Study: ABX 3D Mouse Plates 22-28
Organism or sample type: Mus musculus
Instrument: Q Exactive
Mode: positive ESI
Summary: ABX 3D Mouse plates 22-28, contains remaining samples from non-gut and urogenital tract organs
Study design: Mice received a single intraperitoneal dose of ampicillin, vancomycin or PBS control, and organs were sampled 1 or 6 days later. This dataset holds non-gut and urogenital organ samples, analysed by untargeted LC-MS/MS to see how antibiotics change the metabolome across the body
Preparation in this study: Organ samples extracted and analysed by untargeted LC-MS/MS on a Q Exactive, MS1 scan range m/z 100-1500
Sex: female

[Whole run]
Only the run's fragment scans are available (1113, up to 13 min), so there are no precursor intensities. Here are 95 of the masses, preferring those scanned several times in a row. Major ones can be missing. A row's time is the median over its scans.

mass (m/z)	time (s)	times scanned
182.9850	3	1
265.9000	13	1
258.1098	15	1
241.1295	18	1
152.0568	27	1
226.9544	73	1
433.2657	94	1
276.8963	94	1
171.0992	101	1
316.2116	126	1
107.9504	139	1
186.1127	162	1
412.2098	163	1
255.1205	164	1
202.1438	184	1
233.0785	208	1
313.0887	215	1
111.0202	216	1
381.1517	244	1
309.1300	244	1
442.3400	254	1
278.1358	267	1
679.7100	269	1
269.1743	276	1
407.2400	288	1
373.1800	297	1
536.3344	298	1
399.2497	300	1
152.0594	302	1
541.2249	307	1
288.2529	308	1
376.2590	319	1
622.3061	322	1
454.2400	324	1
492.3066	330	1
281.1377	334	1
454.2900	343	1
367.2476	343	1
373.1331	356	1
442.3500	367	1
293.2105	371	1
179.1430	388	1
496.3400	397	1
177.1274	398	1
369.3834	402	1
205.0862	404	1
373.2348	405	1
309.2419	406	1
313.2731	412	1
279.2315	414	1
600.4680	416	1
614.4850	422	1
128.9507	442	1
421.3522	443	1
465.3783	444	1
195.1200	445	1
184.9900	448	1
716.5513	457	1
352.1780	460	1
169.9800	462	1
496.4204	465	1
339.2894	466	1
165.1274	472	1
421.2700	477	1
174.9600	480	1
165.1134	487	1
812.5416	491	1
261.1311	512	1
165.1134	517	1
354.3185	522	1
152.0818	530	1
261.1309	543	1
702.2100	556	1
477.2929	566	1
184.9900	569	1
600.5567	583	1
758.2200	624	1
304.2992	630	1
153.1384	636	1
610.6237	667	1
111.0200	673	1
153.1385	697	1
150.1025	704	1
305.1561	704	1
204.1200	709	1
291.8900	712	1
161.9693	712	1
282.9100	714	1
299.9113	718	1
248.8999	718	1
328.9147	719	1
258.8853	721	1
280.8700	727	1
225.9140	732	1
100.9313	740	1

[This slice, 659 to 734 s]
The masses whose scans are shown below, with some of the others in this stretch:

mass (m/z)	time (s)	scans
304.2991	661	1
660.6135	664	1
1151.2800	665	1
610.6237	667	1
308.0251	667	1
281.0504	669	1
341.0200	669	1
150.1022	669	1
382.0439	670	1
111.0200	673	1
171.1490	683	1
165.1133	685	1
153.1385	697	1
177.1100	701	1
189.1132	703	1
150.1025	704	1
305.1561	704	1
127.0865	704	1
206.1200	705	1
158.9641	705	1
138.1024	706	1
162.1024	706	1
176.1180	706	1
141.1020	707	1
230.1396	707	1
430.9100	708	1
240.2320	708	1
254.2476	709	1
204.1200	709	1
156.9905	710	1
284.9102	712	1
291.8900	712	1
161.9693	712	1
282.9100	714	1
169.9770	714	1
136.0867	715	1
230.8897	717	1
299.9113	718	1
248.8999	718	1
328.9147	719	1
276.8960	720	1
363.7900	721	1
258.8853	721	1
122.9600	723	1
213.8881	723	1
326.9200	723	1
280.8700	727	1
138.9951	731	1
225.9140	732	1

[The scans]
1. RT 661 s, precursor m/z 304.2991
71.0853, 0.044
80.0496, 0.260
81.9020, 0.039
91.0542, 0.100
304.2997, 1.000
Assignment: The ion is C21H38N+. Likely class: Pyridines and derivatives.
Peak formulas, by exact mass:
  m/z 304.2997 precursor
  m/z 91.0542 C7H7+
  m/z 80.0496 C5H6N+
  m/z 71.0853 C5H11+

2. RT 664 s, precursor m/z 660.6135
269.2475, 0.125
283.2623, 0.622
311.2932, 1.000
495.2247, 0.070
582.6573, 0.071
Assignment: Formula candidates: C39H82NO6+ 0.71. If right, neutral C39H78O6, [M+NH4]+. If C39H82NO6+: peaks explained: 311.2932 C20H39O2+, 283.2623 C18H35O2+, 269.2475 C17H33O2+. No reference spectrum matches.

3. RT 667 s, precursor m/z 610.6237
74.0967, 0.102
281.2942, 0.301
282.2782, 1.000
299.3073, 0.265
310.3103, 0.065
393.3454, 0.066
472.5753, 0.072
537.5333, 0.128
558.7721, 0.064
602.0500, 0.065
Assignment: The ion is C38H80N3O2+. This ion alone may not settle the call.
Peak formulas, by exact mass:
  m/z 537.5333 C34H69N2O2+ (C4H11N lost)
  m/z 310.3103 C20H40NO+
  m/z 282.2782 C18H36NO+
  m/z 281.2942 C18H37N2+
  m/z 74.0967 C4H12N+

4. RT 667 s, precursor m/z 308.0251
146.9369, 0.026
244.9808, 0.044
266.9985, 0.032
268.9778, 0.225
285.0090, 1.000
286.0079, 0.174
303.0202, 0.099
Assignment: Likely siloxane background ion.

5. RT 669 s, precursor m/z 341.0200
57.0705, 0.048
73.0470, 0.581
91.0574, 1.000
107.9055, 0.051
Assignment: Likely metal adduct ion.

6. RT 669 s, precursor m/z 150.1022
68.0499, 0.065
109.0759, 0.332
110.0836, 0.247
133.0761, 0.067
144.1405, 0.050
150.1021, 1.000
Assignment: The ion is C8H12N3+.
Peak formulas, by exact mass:
  m/z 150.1021 precursor
  m/z 133.0761 C8H9N2+ (NH3 lost)
  m/z 109.0759 C6H9N2+ (C2H3N lost)
  m/z 68.0499 C4H6N+ (C4H6N2 lost)

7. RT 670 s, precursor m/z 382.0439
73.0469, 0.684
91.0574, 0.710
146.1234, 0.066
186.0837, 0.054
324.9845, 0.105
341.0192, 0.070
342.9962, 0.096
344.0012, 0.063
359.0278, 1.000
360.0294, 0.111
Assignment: Likely siloxane background ion.

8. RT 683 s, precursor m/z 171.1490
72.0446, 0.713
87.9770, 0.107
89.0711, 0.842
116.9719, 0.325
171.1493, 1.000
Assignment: Ion C9H19N2O+, likely [M+H]+ of C9H18N2O; structure open.
Candidates for C9H18N2O [M+H]+, with the chance of each:
  3-Cyclohexyl-1,1-dimethylurea, CN(C)C(=O)NC1CCCCC1, p=0.35
  none of these, p=0.65
Peak formulas, by exact mass:
  m/z 171.1493 precursor
  m/z 89.0711 C3H9N2O+ (C6H10 lost)
  m/z 72.0446 C3H6NO+ (C6H13N lost)

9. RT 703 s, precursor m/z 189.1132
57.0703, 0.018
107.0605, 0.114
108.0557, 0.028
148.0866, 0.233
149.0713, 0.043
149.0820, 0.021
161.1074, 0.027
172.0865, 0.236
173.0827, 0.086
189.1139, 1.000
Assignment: The ion is C10H13N4+.
Peak formulas, by exact mass:
  m/z 189.1139 precursor
  m/z 173.0827 C9H9N4+ (CH4 lost)
  m/z 172.0865 C10H10N3+ (NH3 lost)
  m/z 149.0820 C7H9N4+ (C3H4 lost)
  m/z 148.0866 C8H10N3+ (C2H3N lost)
  m/z 108.0557 C5H6N3+ (C5H7N lost)
  m/z 107.0605 C6H7N2+ (C4H6N2 lost)
  m/z 57.0703 C4H9+ (C6H4N4 lost)

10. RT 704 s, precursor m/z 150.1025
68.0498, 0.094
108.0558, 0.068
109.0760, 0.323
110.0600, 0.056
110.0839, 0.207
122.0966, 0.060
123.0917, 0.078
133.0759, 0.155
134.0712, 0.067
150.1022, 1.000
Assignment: The ion is C8H12N3+.
Peak formulas, by exact mass:
  m/z 150.1022 precursor
  m/z 134.0712 C7H8N3+ (CH4 lost)
  m/z 133.0759 C8H9N2+ (NH3 lost)
  m/z 123.0917 C7H11N2+ (HCN lost)
  m/z 109.0760 C6H9N2+ (C2H3N lost)
  m/z 108.0558 C5H6N3+ (C3H6 lost)
  m/z 68.0498 C4H6N+ (C4H6N2 lost)

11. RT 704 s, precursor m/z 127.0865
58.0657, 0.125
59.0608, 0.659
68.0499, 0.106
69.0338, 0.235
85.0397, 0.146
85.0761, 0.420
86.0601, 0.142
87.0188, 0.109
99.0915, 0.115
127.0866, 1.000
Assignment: The ion is C6H11N2O+.
Peak formulas, by exact mass:
  m/z 127.0866 precursor
  m/z 99.0915 C5H11N2+ (CO lost)
  m/z 86.0601 C4H8NO+ (C2H3N lost)
  m/z 85.0761 C4H9N2+ (C2H2O lost)
  m/z 85.0397 C3H5N2O+ (C3H6 lost)
  m/z 69.0338 C4H5O+ (C2H6N2 lost)
  m/z 68.0499 C4H6N+ (C2H5NO lost)
  m/z 59.0608 C2H7N2+ (C4H4O lost)
  m/z 58.0657 C3H8N+ (C3H3NO lost)

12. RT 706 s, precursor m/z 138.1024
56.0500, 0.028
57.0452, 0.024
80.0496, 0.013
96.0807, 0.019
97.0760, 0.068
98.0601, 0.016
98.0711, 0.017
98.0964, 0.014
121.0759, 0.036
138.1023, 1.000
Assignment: The ion is C7H12N3+.
Peak formulas, by exact mass:
  m/z 138.1023 precursor
  m/z 121.0759 C7H9N2+ (NH3 lost)
  m/z 98.0964 C6H12N+ (CN2 lost)
  m/z 98.0711 C4H8N3+ (C3H4 lost)
  m/z 97.0760 C5H9N2+ (C2H3N lost)
  m/z 96.0807 C6H10N+ (CH2N2 lost)
  m/z 80.0496 C5H6N+ (C2H6N2 lost)
  m/z 57.0452 C2H5N2+ (C5H7N lost)
  m/z 56.0500 C3H6N+ (C4H6N2 lost)

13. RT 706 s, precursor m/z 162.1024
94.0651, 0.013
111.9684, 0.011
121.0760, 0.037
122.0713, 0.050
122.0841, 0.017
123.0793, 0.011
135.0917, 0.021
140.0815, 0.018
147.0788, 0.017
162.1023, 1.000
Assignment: The ion is C9H12N3+.
Peak formulas, by exact mass:
  m/z 162.1023 precursor
  m/z 147.0788 C8H9N3+•
  m/z 135.0917 C8H11N2+ (HCN lost)
  m/z 123.0793 C6H9N3+•
  m/z 122.0841 C7H10N2+•
  m/z 122.0713 C6H8N3+ (C3H4 lost)
  m/z 121.0760 C7H9N2+ (C2H3N lost)
  m/z 94.0651 C6H8N+ (C3H4N2 lost)

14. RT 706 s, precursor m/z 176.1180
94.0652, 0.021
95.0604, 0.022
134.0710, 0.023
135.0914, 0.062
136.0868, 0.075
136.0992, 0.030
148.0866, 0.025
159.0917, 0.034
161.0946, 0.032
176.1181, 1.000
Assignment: The ion is C10H14N3+.
Peak formulas, by exact mass:
  m/z 176.1181 precursor
  m/z 161.0946 C9H11N3+•
  m/z 159.0917 C10H11N2+ (NH3 lost)
  m/z 148.0866 C8H10N3+ (C2H4 lost)
  m/z 136.0992 C8H12N2+•
  m/z 136.0868 C7H10N3+ (C3H4 lost)
  m/z 135.0914 C8H11N2+ (C2H3N lost)
  m/z 134.0710 C7H8N3+ (C3H6 lost)
  m/z 95.0604 C5H7N2+ (C5H7N lost)
  m/z 94.0652 C6H8N+ (C4H6N2 lost)

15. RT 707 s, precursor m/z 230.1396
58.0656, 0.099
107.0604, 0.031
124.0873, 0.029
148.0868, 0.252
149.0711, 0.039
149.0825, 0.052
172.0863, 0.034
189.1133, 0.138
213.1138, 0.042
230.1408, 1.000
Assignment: The ion is C12H16N5+. Likely class: Diazines.
Peak formulas, by exact mass:
  m/z 230.1408 precursor
  m/z 213.1138 C12H13N4+ (NH3 lost)
  m/z 189.1133 C10H13N4+ (C2H3N lost)
  m/z 172.0863 C10H10N3+ (C2H6N2 lost)
  m/z 149.0825 C7H9N4+ (C5H7N lost)
  m/z 148.0868 C8H10N3+ (C4H6N2 lost)
  m/z 124.0873 C6H10N3+ (C6H6N2 lost)
  m/z 107.0604 C6H7N2+ (C6H9N3 lost)
  m/z 58.0656 C3H8N+ (C9H8N4 lost)

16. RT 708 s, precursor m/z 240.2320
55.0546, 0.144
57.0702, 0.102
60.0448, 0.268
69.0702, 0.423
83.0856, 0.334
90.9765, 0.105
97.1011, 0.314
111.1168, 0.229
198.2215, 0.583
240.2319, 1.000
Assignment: The ion is C15H30NO+.
Peak formulas, by exact mass:
  m/z 240.2319 precursor
  m/z 198.2215 C13H28N+ (C2H2O lost)
  m/z 111.1168 C8H15+ (C7H15NO lost)
  m/z 97.1011 C7H13+ (C8H17NO lost)
  m/z 83.0856 C6H11+ (C9H19NO lost)
  m/z 69.0702 C5H9+ (C10H21NO lost)
  m/z 60.0448 C2H6NO+ (C13H24 lost)
  m/z 57.0702 C4H9+ (C11H21NO lost)
  m/z 55.0546 C4H7+ (C11H23NO lost)

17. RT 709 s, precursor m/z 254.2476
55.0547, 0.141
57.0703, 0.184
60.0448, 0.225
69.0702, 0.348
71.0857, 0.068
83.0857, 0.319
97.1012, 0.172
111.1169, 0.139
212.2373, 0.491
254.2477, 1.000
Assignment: Ion C16H32NO+, likely [M+H]+ of C16H31NO; structure open.
Peak formulas, by exact mass:
  m/z 254.2477 precursor
  m/z 212.2373 C14H30N+ (C2H2O lost)
  m/z 111.1169 C8H15+ (C8H17NO lost)
  m/z 97.1012 C7H13+ (C9H19NO lost)
  m/z 83.0857 C6H11+ (C10H21NO lost)
  m/z 71.0857 C5H11+ (C11H21NO lost)
  m/z 69.0702 C5H9+ (C11H23NO lost)
  m/z 60.0448 C2H6NO+ (C14H26 lost)
  m/z 57.0703 C4H9+ (C12H23NO lost)
  m/z 55.0547 C4H7+ (C12H25NO lost)

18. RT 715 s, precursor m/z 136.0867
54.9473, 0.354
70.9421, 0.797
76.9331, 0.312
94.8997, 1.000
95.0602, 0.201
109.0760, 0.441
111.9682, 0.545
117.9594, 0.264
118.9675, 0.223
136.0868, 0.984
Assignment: Tentative composition C7H10N3+. A better scan would help confirm this.

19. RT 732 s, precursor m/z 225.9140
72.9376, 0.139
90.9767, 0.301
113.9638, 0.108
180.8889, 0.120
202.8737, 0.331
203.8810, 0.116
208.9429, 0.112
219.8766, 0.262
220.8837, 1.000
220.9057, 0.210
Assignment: Likely inorganic or metal-containing ion.

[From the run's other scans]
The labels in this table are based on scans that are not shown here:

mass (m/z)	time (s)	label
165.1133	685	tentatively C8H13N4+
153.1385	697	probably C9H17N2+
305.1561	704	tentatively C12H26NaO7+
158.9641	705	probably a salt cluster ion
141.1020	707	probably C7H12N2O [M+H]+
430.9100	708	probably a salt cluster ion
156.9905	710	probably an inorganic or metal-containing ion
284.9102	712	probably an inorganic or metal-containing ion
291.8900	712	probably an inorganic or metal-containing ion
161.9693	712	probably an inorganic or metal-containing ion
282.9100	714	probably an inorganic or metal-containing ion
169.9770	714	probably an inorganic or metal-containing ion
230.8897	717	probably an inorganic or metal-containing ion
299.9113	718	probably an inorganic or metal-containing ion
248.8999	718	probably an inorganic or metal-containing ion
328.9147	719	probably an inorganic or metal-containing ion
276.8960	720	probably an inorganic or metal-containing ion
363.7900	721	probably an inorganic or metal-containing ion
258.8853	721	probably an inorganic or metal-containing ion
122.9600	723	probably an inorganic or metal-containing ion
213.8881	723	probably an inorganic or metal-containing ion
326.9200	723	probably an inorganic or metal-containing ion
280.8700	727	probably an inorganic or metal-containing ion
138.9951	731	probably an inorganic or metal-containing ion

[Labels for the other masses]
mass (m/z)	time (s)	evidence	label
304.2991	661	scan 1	C21H38N+
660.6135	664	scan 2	unknown
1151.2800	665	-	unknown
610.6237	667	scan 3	probably C38H80N3O2+
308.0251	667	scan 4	probably a siloxane background ion
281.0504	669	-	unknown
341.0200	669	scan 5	probably a metal adduct ion
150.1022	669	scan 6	C8H12N3+
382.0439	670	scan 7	probably a siloxane background ion
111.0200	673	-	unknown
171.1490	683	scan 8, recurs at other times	probably C9H18N2O [M+H]+ (perhaps background, or a peak's tail)
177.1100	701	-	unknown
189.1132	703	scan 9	C10H13N4+
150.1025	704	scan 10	C8H12N3+
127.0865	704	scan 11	C6H11N2O+
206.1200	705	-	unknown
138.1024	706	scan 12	C7H12N3+
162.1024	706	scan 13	C9H12N3+
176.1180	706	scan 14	C10H14N3+
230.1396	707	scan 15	C12H16N5+
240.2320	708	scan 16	C15H30NO+
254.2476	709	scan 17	probably C16H31NO [M+H]+
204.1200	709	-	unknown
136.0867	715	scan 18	tentatively C7H10N3+
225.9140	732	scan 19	probably an inorganic or metal-containing ion